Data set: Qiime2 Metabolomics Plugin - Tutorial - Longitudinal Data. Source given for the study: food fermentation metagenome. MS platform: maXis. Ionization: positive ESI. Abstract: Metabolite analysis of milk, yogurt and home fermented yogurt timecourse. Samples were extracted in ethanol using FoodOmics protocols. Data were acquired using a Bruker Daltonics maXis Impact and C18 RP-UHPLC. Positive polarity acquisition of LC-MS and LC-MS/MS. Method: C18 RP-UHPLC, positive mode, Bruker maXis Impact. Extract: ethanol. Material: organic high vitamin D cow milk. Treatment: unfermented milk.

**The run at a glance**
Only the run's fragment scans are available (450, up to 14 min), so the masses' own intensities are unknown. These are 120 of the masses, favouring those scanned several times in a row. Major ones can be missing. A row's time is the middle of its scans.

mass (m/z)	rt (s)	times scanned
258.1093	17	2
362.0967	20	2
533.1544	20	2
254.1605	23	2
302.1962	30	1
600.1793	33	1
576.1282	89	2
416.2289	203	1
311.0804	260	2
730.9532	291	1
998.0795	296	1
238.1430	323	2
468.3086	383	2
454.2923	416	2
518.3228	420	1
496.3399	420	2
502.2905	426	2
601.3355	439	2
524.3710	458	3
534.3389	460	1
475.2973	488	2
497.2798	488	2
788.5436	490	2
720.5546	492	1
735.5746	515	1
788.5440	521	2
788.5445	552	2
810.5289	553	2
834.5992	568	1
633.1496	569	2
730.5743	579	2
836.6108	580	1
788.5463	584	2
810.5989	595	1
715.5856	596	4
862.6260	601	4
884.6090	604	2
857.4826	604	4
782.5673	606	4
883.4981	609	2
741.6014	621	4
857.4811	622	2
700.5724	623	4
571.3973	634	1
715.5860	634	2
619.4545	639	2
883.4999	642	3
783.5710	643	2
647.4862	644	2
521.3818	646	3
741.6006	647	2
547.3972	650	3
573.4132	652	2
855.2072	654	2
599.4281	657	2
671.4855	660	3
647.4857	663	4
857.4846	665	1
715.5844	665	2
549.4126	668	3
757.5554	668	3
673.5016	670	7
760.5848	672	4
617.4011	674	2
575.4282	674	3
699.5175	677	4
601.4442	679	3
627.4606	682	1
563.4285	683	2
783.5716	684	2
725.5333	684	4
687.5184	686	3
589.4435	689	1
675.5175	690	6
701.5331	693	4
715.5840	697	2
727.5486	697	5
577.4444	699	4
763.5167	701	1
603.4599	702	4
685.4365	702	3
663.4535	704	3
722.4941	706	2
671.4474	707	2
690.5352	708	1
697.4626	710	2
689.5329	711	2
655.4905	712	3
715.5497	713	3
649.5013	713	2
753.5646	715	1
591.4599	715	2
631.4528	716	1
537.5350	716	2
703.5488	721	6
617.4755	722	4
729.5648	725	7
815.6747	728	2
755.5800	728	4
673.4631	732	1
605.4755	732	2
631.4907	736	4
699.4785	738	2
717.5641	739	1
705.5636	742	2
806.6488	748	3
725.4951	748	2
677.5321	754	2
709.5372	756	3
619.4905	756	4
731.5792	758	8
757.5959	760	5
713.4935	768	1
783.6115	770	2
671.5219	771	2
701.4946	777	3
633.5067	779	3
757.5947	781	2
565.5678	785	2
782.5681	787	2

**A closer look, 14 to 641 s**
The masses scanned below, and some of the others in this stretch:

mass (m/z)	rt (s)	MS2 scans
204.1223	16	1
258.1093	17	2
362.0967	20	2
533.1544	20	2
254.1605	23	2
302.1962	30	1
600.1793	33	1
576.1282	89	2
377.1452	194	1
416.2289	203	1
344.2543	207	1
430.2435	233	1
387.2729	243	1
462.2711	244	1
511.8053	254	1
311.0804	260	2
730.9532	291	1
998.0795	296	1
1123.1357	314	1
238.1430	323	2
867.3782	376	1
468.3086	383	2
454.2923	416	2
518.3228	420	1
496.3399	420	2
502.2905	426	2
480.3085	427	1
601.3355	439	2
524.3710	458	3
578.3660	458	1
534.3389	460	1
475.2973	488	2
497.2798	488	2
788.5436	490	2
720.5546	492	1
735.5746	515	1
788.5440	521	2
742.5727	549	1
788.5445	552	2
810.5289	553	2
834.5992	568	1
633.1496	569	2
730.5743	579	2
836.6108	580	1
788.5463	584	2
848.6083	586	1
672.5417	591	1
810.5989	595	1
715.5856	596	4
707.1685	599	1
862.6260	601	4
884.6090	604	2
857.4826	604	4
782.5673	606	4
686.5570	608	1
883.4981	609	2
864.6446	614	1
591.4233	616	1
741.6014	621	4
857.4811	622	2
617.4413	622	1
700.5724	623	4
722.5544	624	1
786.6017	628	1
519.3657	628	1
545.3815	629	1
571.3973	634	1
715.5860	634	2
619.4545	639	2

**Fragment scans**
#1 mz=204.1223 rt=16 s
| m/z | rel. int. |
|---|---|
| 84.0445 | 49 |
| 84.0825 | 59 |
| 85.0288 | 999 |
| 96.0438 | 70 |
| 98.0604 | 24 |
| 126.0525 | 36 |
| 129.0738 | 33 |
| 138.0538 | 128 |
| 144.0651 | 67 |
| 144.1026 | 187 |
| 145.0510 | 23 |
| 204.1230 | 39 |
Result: Tentative formulas, best first: C9H18NO4+, score 0.55. If C9H18NO4+: peaks explained: 144.0651 C6H10NO3+, 138.0538 C7H8NO2+, 96.0438 C5H6NO+, 85.0288 C4H5O2+, 84.0445 C4H6NO+.

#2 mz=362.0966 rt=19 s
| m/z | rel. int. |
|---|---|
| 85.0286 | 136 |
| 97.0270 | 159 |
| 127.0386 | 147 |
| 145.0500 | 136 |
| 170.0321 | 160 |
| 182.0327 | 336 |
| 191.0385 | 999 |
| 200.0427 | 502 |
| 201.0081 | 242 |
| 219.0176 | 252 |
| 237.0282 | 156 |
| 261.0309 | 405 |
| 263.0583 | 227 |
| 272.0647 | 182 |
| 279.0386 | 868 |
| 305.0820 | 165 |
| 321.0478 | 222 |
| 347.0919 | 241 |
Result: Neutral losses: C6H10O5 to 200.0427, C6H12O6 to 182.0327. Small ions: 85.0286 C4H5O2+.

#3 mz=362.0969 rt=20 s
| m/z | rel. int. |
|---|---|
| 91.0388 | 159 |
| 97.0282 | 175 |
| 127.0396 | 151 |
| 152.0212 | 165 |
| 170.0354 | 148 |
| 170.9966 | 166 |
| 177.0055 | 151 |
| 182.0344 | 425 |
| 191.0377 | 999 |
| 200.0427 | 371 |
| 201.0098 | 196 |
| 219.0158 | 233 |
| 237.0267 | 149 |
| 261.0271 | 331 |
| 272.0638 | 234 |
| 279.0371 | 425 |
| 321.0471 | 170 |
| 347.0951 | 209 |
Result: Neutral losses: C6H10O5 to 200.0427, C6H12O6 to 182.0344. Small ions: 91.0388 C3H7O3+.

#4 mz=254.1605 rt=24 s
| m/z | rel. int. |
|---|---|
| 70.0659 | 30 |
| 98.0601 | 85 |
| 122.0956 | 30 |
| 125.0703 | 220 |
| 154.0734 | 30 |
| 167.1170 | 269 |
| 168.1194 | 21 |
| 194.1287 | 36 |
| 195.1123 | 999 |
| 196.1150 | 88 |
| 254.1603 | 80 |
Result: [M+H]+ of C11H19N5O2; a weak lead is Verpacamide A, NC(N)=NCCCC1NC(=O)C2CCCN2C1=O or something close to it.
Annotated peaks: 98.0601 C5H8NO+ loss of C6H12N4O; 125.0703 C6H9N2O+ loss of C5H11N3O; 167.1170 C9H15N2O+ loss of C2H5N3O; 195.1123 C10H15N2O2+ loss of CH5N3; 254.1603 C11H20N5O2+ precursor

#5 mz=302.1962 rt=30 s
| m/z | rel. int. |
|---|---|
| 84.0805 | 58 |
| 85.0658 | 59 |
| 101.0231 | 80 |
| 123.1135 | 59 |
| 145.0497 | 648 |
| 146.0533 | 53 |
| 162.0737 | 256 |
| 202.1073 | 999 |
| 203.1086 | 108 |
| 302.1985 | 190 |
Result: [M+H]+ of C15H27NO5, probably CC1(C)CC(O)CC(C)(C)N1CCOC(=O)CCC(=O)O.
Annotated peaks: 84.0805 C5H10N+ tetrahydropyridinium (piperidine type); 101.0231 C4H5O3+ (piece *C(=O)CCC(=O)O); 145.0497 C6H9O4+ (piece *CCOC(=O)CCC(=O)O); 202.1073 C9H16NO4+ loss of C6H12O; 302.1985 C15H28NO5+ precursor
Structure candidates for C15H27NO5 [M+H]+, most likely first: CC1(C)CC(O)CC(C)(C)N1CCOC(=O)CCC(=O)O, p=72%; none of these, p=28%

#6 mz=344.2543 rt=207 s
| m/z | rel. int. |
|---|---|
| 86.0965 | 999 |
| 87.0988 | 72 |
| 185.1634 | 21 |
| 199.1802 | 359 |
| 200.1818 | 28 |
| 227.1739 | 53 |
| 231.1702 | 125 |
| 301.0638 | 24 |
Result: C17H34N3O4+; most likely C17H33N3O4 as [M+H]+. No structure assigned.
Annotated peaks: 86.0965 C5H12N+; 199.1802 C11H23N2O+ loss of C6H11NO3; 227.1739 C12H23N2O2+ loss of C5H11NO2; 231.1702 C11H23N2O3+ loss of C6H11NO
Structure candidates for C17H33N3O4 [M+H]+, most likely first: Ile-Ile-Val, CCC(C)C(N)C(=O)NC(C(=O)NC(C(=O)O)C(C)C)C(C)CC, p=18%; Leu-Ile-Val, CCC(C)C(NC(=O)C(N)CC(C)C)C(=O)NC(C(=O)O)C(C)C, p=7%; Ile-Leu-Val, CCC(C)C(N)C(=O)NC(CC(C)C)C(=O)NC(C(=O)O)C(C)C, p=7%; Leu-Leu-Val, CC(C)CC(N)C(=O)NC(CC(C)C)C(=O)NC(C(=O)O)C(C)C, p=5%; none of these, p=63%

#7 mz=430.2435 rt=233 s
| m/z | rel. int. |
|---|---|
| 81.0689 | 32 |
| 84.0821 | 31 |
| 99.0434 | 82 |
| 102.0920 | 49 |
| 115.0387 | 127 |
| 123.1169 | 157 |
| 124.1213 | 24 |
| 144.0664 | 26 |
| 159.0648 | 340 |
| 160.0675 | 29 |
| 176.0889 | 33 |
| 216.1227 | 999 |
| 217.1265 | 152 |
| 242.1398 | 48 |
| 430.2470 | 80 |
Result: [M+H]+ of C21H35NO8, probably COC(=O)CCC(=O)OCCN1C(C)(C)CC(OC(=O)CCC(=O)OC)CC1(C)C. Likely class: Carboxylic acids and derivatives.
Annotated peaks: 99.0434 C5H7O2+; 102.0920 C5H12NO+; 115.0387 C5H7O3+ (piece *C(=O)CCC(=O)OC); 123.1169 C9H15+; 159.0648 C7H11O4+ (piece *CCOC(=O)CCC(=O)OC); 216.1227 C10H18NO4+; 430.2470 C21H36NO8+ precursor
Structure candidates for C21H35NO8 [M+H]+, most likely first: COC(=O)CCC(=O)OCCN1C(C)(C)CC(OC(=O)CCC(=O)OC)CC1(C)C, p=78%; none of these, p=22%

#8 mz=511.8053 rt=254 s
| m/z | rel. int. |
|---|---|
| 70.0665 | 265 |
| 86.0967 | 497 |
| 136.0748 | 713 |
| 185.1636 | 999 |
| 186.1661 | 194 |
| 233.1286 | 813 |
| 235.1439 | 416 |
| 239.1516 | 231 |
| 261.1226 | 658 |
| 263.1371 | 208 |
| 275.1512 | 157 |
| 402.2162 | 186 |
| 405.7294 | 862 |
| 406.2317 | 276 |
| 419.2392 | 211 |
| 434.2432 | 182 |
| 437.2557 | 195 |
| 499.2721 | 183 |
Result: Small ions: 86.0967 C5H12N+.

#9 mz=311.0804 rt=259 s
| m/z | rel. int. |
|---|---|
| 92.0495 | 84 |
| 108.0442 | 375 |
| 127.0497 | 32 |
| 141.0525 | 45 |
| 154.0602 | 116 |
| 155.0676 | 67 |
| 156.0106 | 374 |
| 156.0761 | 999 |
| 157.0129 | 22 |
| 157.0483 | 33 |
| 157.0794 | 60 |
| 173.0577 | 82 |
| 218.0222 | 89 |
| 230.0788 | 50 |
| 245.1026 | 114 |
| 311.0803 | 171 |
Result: [M+H]+ of C12H14N4O4S, probably Sulfadimethoxine, COc1cc(NS(=O)(=O)c2ccc(N)cc2)nc(OC)n1.
Annotated peaks: 92.0495 C6H6N+ (piece *c1ccc(N)cc1); 108.0442 C6H6NO+; 154.0602 C6H8N3O2+ (piece *Nc1cc(OC)nc(OC)n1); 156.0106 C6H6NO2S+ (piece *S(=O)(=O)c1ccc(N)cc1); 156.0761 C6H10N3O2+ (piece *Nc1cc(OC)nc(OC)n1); 218.0222 C6H8N3O4S+ (piece *S(=O)(=O)Nc1cc(OC)nc(OC)n1); 245.1026 C12H13N4O2+ loss of H2O2S; 311.0803 C12H15N4O4S+ precursor
Structure candidates for C12H14N4O4S [M+H]+, most likely first: Sulfadimethoxine, COc1cc(NS(=O)(=O)c2ccc(N)cc2)nc(OC)n1, p=79%; sulphamoprine, COc1cc(OC)nc(NS(=O)(=O)c2ccc(N)cc2)n1, p=9%; Sulfadoxine, COc1ncnc(NS(=O)(=O)c2ccc(N)cc2)c1OC, p=5%; none of these, p=7%

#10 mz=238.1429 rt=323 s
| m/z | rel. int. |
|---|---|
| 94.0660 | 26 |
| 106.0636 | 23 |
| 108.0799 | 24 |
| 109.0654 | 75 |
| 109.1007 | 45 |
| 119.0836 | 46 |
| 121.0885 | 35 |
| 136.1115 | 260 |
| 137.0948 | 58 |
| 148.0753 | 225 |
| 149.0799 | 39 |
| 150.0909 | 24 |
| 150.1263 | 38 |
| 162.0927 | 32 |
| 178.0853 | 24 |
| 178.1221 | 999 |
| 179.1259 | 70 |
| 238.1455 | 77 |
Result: C13H20NO3+; most likely C13H19NO3 as [M+H]+. No structure assigned.
Annotated peaks: 109.0654 C7H9O+ loss of C6H11NO2; 109.1007 C8H13+ loss of C5H7NO3; 136.1115 C9H14N+ loss of C4H6O3; 137.0948 C9H13O+ loss of C4H7NO2; 148.0753 C9H10NO+ loss of C4H10O2; 178.1221 C11H16NO+ loss of C2H4O2; 238.1455 C13H20NO3+ precursor

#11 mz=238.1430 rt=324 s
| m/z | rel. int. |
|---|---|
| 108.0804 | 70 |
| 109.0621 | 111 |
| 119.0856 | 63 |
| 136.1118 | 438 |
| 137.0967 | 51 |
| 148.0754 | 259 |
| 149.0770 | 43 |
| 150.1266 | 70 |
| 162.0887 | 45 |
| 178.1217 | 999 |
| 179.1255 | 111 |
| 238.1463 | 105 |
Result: C13H20NO3+; most likely C13H19NO3 as [M+H]+. No structure assigned.
Annotated peaks: 108.0804 C7H10N+ loss of C6H10O3; 119.0856 C9H11+ loss of C4H9NO3; 136.1118 C9H14N+ loss of C4H6O3; 148.0754 C9H10NO+ loss of C4H10O2; 150.1266 C10H16N+ loss of C3H4O3; 178.1217 C11H16NO+ loss of C2H4O2

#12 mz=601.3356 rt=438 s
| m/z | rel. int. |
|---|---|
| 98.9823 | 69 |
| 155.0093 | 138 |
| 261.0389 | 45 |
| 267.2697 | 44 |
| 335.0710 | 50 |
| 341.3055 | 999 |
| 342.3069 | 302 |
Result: Likely the lipid LPI 18:0 (C27H53O12P, [M+H]+).
Annotated peaks: 155.0093 C3H8O5P+; 261.0389 C13H9O6+; 335.0710 C9H20O11P+; 341.3055 C21H41O3+

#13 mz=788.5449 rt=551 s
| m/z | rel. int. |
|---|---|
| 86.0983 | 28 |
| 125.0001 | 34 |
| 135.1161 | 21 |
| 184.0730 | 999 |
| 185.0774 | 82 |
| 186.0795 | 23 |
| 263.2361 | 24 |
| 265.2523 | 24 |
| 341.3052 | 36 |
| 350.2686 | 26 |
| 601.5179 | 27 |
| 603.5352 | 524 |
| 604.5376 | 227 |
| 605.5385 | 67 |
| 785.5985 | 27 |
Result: Fragments are those of a phosphatidylserine. Mass fits PS 36:2, C42H78NO10P, as [M+H]+. Only the total of carbons and double bonds is known.
Annotated peaks: 603.5352 C39H71O4+ loss of C3H8NO6P

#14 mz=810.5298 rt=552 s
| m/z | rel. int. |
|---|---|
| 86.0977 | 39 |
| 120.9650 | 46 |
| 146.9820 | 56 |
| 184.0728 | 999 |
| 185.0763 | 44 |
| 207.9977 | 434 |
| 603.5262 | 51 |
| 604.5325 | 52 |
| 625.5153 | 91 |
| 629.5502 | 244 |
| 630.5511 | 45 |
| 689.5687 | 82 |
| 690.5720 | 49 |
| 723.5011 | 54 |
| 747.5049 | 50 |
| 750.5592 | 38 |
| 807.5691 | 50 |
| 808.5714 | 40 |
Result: Elutes with scan 13, and together they fit one molecule, C42H78NO10P, as [M+H]+ there and [M+Na]+ here. From this scan alone: Composition C44H77NO10P+; not identified further. This scan alone may not settle the call.
Annotated peaks: 184.0728 C5H15NO4P+; 629.5502 C41H73O4+ loss of C3H4NO6P; 689.5687 C43H77O6+ loss of CNO4P

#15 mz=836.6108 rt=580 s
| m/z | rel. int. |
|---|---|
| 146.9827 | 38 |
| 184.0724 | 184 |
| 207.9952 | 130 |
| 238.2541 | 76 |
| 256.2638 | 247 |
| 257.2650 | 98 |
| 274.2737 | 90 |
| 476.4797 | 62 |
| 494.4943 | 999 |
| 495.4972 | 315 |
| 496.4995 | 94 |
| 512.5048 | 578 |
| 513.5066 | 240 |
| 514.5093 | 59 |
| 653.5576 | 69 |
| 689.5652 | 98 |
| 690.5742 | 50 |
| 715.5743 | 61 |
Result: Likely the lipid Hex2Cer 32:0;O2 (C44H85NO13, [M+H]+).
Annotated peaks: 256.2638 C16H34NO+; 274.2737 C16H36NO2+; 476.4797 C32H62NO+; 494.4943 C32H64NO2+; 512.5048 C32H66NO3+; 689.5652 C43H77O6+

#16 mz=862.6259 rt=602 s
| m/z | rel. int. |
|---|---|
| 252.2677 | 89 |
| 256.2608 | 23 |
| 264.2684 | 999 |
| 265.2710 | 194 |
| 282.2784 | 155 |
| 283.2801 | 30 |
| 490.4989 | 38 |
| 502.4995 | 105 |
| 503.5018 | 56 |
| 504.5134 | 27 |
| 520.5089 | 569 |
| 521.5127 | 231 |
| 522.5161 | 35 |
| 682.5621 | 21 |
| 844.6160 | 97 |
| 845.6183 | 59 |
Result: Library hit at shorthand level: Hex2Cer 18:1;O2/16:0 | C46H87NO13 | [M+H]+.
Annotated peaks: 252.2677 C17H34N+; 264.2684 C18H34N+; 282.2784 C18H36NO+; 490.4989 C33H64NO+; 502.4995 C34H64NO+; 504.5134 C34H66NO+; 520.5089 C34H66NO2+; 682.5621 C40H76NO7+ loss of C6H12O6; 844.6160 C46H86NO12+ loss of H2O

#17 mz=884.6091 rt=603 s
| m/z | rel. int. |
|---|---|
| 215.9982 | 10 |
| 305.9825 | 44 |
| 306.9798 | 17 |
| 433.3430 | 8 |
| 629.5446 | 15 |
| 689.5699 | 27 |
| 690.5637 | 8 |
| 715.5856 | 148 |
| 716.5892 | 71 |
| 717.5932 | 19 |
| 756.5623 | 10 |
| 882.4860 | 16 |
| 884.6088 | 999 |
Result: Appears at about the same time as scan 16, and the two masses fit one molecule, C46H87NO13, as [M+H]+ there and [M+Na]+ here. Tentatively the lipid Hex2Cer 34:1;O2 (C46H87NO13, [M+Na]+). This ion alone may not settle the call.
Annotated peaks: 756.5623 C42H78NO10+ loss of C4H9NaO3; 884.6088 C46H87NNaO13+ precursor

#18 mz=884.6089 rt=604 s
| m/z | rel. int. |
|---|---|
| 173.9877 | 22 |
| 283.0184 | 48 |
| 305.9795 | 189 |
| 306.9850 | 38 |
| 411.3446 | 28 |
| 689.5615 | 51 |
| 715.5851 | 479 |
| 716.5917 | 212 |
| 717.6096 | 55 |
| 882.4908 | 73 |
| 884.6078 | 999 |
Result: Appears at about the same time as scan 16, and the two masses fit one molecule, C46H87NO13, as [M+H]+ there and [M+Na]+ here. Tentatively the lipid Hex2Cer 34:1;O2 (C46H87NO13, [M+Na]+). This ion alone may not settle the call.

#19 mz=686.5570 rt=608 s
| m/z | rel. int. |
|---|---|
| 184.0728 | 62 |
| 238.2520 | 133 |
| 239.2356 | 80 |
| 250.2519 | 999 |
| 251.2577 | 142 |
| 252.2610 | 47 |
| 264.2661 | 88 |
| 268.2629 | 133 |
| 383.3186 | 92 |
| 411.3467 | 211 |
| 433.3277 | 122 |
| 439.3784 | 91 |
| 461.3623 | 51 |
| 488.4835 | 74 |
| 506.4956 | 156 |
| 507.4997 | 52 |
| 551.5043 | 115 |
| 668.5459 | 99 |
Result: Tentatively the lipid HexCer 33:1;O2 (C39H75NO8, [M+H]+).
Annotated peaks: 238.2520 C16H32N+; 239.2356 C16H31O+; 250.2519 C17H32N+; 264.2661 C18H34N+; 268.2629 C17H34NO+; 411.3467 C25H47O4+; 439.3784 C27H51O4+; 488.4835 C33H62NO+ loss of C6H14O7; 668.5459 C39H74NO7+ loss of H2O

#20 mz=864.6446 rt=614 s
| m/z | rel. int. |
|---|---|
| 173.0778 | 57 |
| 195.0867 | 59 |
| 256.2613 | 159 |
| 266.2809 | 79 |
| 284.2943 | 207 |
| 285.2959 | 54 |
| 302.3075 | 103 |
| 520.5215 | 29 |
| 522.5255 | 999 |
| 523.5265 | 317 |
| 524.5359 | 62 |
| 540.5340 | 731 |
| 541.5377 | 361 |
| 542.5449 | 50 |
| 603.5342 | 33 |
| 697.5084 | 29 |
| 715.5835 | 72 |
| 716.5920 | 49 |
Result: Tentatively the lipid Hex2Cer 34:0;O2 (C46H89NO13, [M+H]+).
Annotated peaks: 195.0867 C7H15O6+; 256.2613 C16H34NO+; 284.2943 C18H38NO+; 522.5255 C34H68NO2+; 524.5359 C34H70NO2+; 540.5340 C34H70NO3+; 715.5835 C45H79O6+

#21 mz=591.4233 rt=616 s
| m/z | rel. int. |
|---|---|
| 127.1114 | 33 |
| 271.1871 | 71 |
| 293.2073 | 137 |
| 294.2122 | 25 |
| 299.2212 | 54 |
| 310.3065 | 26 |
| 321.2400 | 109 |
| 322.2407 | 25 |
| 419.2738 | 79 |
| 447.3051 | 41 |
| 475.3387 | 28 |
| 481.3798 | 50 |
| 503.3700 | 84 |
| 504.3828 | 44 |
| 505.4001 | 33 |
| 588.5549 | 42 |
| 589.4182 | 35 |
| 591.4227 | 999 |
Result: C33H60NaO7+; most likely C33H60O7 as [M+Na]+. No structure assigned.
Annotated peaks: 127.1114 C8H15O+; 271.1871 C13H28NaO4+; 293.2073 C16H30NaO3+; 299.2212 C17H31O4+; 419.2738 C23H40NaO5+ loss of C10H20O2; 447.3051 C25H44NaO5+ loss of C8H16O2; 475.3387 C27H48NaO5+ loss of C6H12O2

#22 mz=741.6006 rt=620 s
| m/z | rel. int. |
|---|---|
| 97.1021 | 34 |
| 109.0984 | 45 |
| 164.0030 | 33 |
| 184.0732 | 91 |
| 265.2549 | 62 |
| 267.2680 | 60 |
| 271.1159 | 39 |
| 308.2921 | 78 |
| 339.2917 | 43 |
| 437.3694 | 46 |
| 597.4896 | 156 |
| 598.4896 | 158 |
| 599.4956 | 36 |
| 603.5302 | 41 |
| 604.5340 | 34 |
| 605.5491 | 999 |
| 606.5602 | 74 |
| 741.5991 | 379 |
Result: Tentative composition C42H81N2O8+. This ion alone may not settle the call.
Annotated peaks: 267.2680 C18H35O+; 308.2921 C20H38NO+; 597.4896 C39H65O4+; 605.5491 C39H73O4+ loss of C3H8N2O4; 741.5991 C42H81N2O8+ precursor

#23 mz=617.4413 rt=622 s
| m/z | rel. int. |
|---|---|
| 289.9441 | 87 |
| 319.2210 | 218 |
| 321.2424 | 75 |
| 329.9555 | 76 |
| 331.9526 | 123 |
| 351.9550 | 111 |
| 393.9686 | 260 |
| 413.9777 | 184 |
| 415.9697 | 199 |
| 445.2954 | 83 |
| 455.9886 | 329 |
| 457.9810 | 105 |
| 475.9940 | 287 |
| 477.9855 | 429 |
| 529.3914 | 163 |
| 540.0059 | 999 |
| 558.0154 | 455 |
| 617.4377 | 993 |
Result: Tentative composition C35H62NaO7+. Some main peaks are unassigned, so the spectrum may be mixed.

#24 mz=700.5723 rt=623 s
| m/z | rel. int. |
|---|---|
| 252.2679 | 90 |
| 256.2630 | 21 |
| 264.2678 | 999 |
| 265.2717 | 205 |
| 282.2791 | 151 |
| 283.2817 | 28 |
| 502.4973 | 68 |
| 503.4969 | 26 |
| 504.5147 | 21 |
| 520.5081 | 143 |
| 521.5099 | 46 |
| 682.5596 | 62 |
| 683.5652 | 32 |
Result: hexosylceramide; HexCer 18:1;O2/16:0; C40H77NO8; [M+H]+.
Annotated peaks: 252.2679 C17H34N+; 264.2678 C18H34N+; 282.2791 C18H36NO+; 502.4973 C34H64NO+ loss of C6H14O7; 520.5081 C34H66NO2+ loss of C6H12O6; 682.5596 C40H76NO7+ loss of H2O

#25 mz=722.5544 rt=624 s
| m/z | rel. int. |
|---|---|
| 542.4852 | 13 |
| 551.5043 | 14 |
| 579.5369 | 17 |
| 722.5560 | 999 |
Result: Appears at about the same time as scan 24, and the two masses fit one molecule, C40H77NO8, as [M+H]+ there and [M+Na]+ here. Tentatively the lipid HexCer 34:1;O2 (C40H77NO8, [M+Na]+). This ion alone may not settle the call.

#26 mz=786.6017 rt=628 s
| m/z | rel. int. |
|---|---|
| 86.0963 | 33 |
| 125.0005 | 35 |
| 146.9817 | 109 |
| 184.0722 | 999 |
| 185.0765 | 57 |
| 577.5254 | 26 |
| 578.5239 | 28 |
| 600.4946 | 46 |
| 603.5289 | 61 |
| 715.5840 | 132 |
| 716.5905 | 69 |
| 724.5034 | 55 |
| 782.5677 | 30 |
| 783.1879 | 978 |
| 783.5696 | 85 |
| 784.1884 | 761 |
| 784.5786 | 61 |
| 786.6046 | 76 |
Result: Composition C44H85NO8P+; not identified further. Some main peaks are unassigned, so the spectrum may be mixed.

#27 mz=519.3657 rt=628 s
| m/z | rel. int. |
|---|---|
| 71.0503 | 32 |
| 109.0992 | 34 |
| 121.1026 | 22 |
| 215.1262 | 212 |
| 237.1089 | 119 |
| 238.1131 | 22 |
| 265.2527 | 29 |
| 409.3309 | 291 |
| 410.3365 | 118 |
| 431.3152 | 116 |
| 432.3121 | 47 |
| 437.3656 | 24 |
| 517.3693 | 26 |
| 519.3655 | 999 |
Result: Tentative composition C29H52NaO6+.
Annotated peaks: 215.1262 C11H19O4+; 237.1089 C11H18NaO4+; 265.2527 C18H33O+; 409.3309 C25H45O4+ loss of C4H7NaO2; 431.3152 C27H43O4+; 519.3655 C29H52NaO6+ precursor

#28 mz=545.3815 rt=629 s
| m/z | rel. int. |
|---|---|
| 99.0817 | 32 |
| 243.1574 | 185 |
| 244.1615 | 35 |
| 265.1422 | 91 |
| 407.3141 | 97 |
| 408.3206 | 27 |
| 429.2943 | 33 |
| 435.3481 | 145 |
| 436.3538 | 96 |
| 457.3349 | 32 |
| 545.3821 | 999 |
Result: Tentative composition C31H54NaO6+.
Annotated peaks: 265.1422 C15H21O4+; 429.2943 C25H42NaO4+ loss of C6H12O2; 435.3481 C27H47O4+ loss of C4H7NaO2; 436.3538 C27H48O4+•; 545.3821 C31H54NaO6+ precursor

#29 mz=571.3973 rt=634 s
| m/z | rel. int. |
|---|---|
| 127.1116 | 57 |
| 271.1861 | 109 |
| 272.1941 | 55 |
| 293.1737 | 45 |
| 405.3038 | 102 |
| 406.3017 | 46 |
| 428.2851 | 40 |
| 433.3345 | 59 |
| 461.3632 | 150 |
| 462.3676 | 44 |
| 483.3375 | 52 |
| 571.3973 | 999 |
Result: Tentative composition C33H56NaO6+.
Annotated peaks: 127.1116 C8H15O+; 271.1861 C13H28NaO4+; 293.1737 C17H25O4+; 461.3632 C29H49O4+ loss of C4H7NaO2; 571.3973 C33H56NaO6+ precursor

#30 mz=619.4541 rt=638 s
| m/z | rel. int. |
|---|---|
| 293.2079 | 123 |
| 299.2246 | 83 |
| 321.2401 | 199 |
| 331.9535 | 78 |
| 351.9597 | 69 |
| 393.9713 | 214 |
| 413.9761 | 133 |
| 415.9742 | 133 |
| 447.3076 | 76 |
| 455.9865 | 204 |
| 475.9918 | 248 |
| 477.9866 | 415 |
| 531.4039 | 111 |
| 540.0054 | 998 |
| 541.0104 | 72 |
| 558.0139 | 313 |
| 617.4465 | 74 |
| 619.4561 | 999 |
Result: Tentative composition C35H64NaO7+. Some main peaks are unassigned, so the spectrum may be mixed.

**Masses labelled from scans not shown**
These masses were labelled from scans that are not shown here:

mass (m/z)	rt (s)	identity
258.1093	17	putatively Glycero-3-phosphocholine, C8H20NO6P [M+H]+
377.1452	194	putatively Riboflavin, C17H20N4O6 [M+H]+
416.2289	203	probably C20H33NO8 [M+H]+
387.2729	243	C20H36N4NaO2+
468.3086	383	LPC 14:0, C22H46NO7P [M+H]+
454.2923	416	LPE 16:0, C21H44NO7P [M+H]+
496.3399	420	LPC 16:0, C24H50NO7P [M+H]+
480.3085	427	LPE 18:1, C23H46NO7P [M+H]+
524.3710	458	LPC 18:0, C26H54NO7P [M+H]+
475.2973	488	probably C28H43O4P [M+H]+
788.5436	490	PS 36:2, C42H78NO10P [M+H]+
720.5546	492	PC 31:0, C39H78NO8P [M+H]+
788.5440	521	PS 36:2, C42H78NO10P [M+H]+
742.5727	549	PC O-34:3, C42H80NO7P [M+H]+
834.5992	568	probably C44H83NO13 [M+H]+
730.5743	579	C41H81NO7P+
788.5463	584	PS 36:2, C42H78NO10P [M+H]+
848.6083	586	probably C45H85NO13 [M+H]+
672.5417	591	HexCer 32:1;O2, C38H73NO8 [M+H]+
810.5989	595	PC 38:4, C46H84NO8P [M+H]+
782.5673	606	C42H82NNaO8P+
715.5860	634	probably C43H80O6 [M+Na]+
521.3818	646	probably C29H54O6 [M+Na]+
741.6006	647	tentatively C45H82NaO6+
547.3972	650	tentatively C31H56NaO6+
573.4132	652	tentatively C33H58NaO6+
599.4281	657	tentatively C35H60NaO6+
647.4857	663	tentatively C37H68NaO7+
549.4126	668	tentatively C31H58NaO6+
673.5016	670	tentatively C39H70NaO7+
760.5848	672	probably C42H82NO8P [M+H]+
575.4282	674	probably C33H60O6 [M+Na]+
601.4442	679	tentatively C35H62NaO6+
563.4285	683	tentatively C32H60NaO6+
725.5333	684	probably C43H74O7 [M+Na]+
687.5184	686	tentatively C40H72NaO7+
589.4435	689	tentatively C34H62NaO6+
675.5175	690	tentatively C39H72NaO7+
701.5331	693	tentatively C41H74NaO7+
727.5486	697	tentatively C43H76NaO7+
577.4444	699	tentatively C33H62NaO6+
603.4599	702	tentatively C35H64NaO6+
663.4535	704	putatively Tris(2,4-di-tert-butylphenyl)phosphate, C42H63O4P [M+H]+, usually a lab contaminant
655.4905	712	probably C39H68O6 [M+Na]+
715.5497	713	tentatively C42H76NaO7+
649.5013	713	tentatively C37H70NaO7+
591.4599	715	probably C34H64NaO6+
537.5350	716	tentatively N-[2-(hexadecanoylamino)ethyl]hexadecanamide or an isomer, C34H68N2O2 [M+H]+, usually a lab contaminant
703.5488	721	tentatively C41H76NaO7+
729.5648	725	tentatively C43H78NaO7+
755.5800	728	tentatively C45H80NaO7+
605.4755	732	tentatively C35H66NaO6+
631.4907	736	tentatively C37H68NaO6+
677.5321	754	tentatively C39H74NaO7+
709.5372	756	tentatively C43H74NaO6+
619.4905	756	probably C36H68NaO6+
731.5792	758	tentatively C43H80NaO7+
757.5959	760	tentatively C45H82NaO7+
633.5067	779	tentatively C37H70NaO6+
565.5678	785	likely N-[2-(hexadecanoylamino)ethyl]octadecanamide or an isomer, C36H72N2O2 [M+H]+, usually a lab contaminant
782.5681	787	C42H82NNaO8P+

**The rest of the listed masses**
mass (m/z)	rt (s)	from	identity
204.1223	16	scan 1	unlabelled
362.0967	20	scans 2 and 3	unlabelled
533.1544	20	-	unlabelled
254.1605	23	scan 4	tentatively Verpacamide A or an isomer, C11H19N5O2 [M+H]+
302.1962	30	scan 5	likely CC1(C)CC(O)CC(C)(C)N1CCOC(=O)CCC(=O)O, C15H27NO5 [M+H]+, usually a lab contaminant
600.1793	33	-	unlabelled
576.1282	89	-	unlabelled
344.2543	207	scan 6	probably C17H33N3O4 [M+H]+
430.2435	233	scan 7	likely COC(=O)CCC(=O)OCCN1C(C)(C)CC(OC(=O)CCC(=O)OC)CC1(C)C, C21H35NO8 [M+H]+, usually a lab contaminant
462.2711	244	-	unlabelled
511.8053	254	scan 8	unlabelled
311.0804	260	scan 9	likely Sulfadimethoxine, C12H14N4O4S [M+H]+, often an added standard
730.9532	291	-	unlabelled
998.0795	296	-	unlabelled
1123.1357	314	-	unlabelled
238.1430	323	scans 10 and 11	probably C13H19NO3 [M+H]+
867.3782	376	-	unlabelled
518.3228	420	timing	probably [M+Na]+ of the molecule that gives 496.3399 (LPC 16:0)
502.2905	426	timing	probably [M+Na]+ of the molecule that gives 480.3085 (LPE 18:1)
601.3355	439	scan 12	likely LPI 18:0, C27H53O12P [M+H]+
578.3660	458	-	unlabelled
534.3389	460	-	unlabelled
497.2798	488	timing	probably [M+Na]+ of the molecule that gives 475.2973 (C28H43O4P)
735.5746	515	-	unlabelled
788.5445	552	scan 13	PS 36:2, C42H78NO10P [M+H]+
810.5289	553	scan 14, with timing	probably C44H77NO10P+, though it may just be [M+Na]+ of the molecule that gives 788.5445 (PS 36:2)
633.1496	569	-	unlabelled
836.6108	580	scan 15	likely Hex2Cer 32:0;O2, C44H85NO13 [M+H]+
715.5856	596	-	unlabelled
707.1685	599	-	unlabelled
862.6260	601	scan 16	putatively Hex2Cer 18:1;O2/16:0, C46H87NO13 [M+H]+
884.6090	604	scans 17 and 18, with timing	probably [M+Na]+ of the molecule that gives 862.6260 (putatively Hex2Cer 18:1;O2/16:0)
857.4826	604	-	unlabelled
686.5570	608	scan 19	tentatively HexCer 33:1;O2, C39H75NO8 [M+H]+
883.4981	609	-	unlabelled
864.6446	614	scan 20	tentatively Hex2Cer 34:0;O2, C46H89NO13 [M+H]+
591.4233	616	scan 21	probably C33H60O7 [M+Na]+
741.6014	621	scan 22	tentatively C42H81N2O8+
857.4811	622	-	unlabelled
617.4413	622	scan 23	tentatively C35H62NaO7+ (the spectrum may be mixed)
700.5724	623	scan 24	HexCer 18:1;O2/16:0, C40H77NO8 [M+H]+
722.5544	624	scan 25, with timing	probably [M+Na]+ of the molecule that gives 700.5724 (HexCer 18:1;O2/16:0)
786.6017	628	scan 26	probably C44H85NO8P+ (the spectrum may be mixed)
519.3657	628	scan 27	tentatively C29H52NaO6+
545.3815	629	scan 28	tentatively C31H54NaO6+
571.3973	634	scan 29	tentatively C33H56NaO6+
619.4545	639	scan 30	tentatively C35H64NaO7+ (the spectrum may be mixed)
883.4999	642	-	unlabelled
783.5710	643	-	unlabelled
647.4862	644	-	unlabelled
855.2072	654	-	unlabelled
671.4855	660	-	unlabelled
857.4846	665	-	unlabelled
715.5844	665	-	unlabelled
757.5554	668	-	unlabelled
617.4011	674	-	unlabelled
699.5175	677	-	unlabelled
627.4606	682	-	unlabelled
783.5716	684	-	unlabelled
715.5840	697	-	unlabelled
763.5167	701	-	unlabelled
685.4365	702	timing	probably [M+Na]+ of the molecule that gives 663.4535 (putatively Tris(2,4-di-tert-butylphenyl)phosphate), usually a lab contaminant
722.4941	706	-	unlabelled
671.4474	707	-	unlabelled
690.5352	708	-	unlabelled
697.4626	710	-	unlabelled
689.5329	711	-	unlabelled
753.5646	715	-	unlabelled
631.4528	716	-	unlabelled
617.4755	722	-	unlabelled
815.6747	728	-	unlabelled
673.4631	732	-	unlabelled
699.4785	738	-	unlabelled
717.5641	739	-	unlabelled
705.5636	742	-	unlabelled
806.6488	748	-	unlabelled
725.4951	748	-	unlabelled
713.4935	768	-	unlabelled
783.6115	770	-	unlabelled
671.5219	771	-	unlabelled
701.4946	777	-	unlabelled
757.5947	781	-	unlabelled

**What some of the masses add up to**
- At 420 s, 2 masses probably come from one molecule, LPC 16:0 (C24H50NO7P): 496.3399 [M+H]+ and 518.3228 [M+Na]+.
- At 427 s, 2 masses probably come from one molecule, LPE 18:1 (C23H46NO7P): 480.3085 [M+H]+ and 502.2905 [M+Na]+.
- At 488 s, 2 masses probably come from one molecule, C28H43O4P: 475.2973 [M+H]+ and 497.2798 [M+Na]+.
- At 601 s, 2 masses probably come from one molecule, putatively Hex2Cer 18:1;O2/16:0 (C46H87NO13): 862.6260 [M+H]+ and 884.6090 [M+Na]+.
- At 623 s, 2 masses probably come from one molecule, HexCer 18:1;O2/16:0 (C40H77NO8): 700.5724 [M+H]+ and 722.5544 [M+Na]+.
- At 704 s, 2 masses probably come from one molecule, putatively Tris(2,4-di-tert-butylphenyl)phosphate (C42H63O4P), usually a lab contaminant: 663.4535 [M+H]+ and 685.4365 [M+Na]+.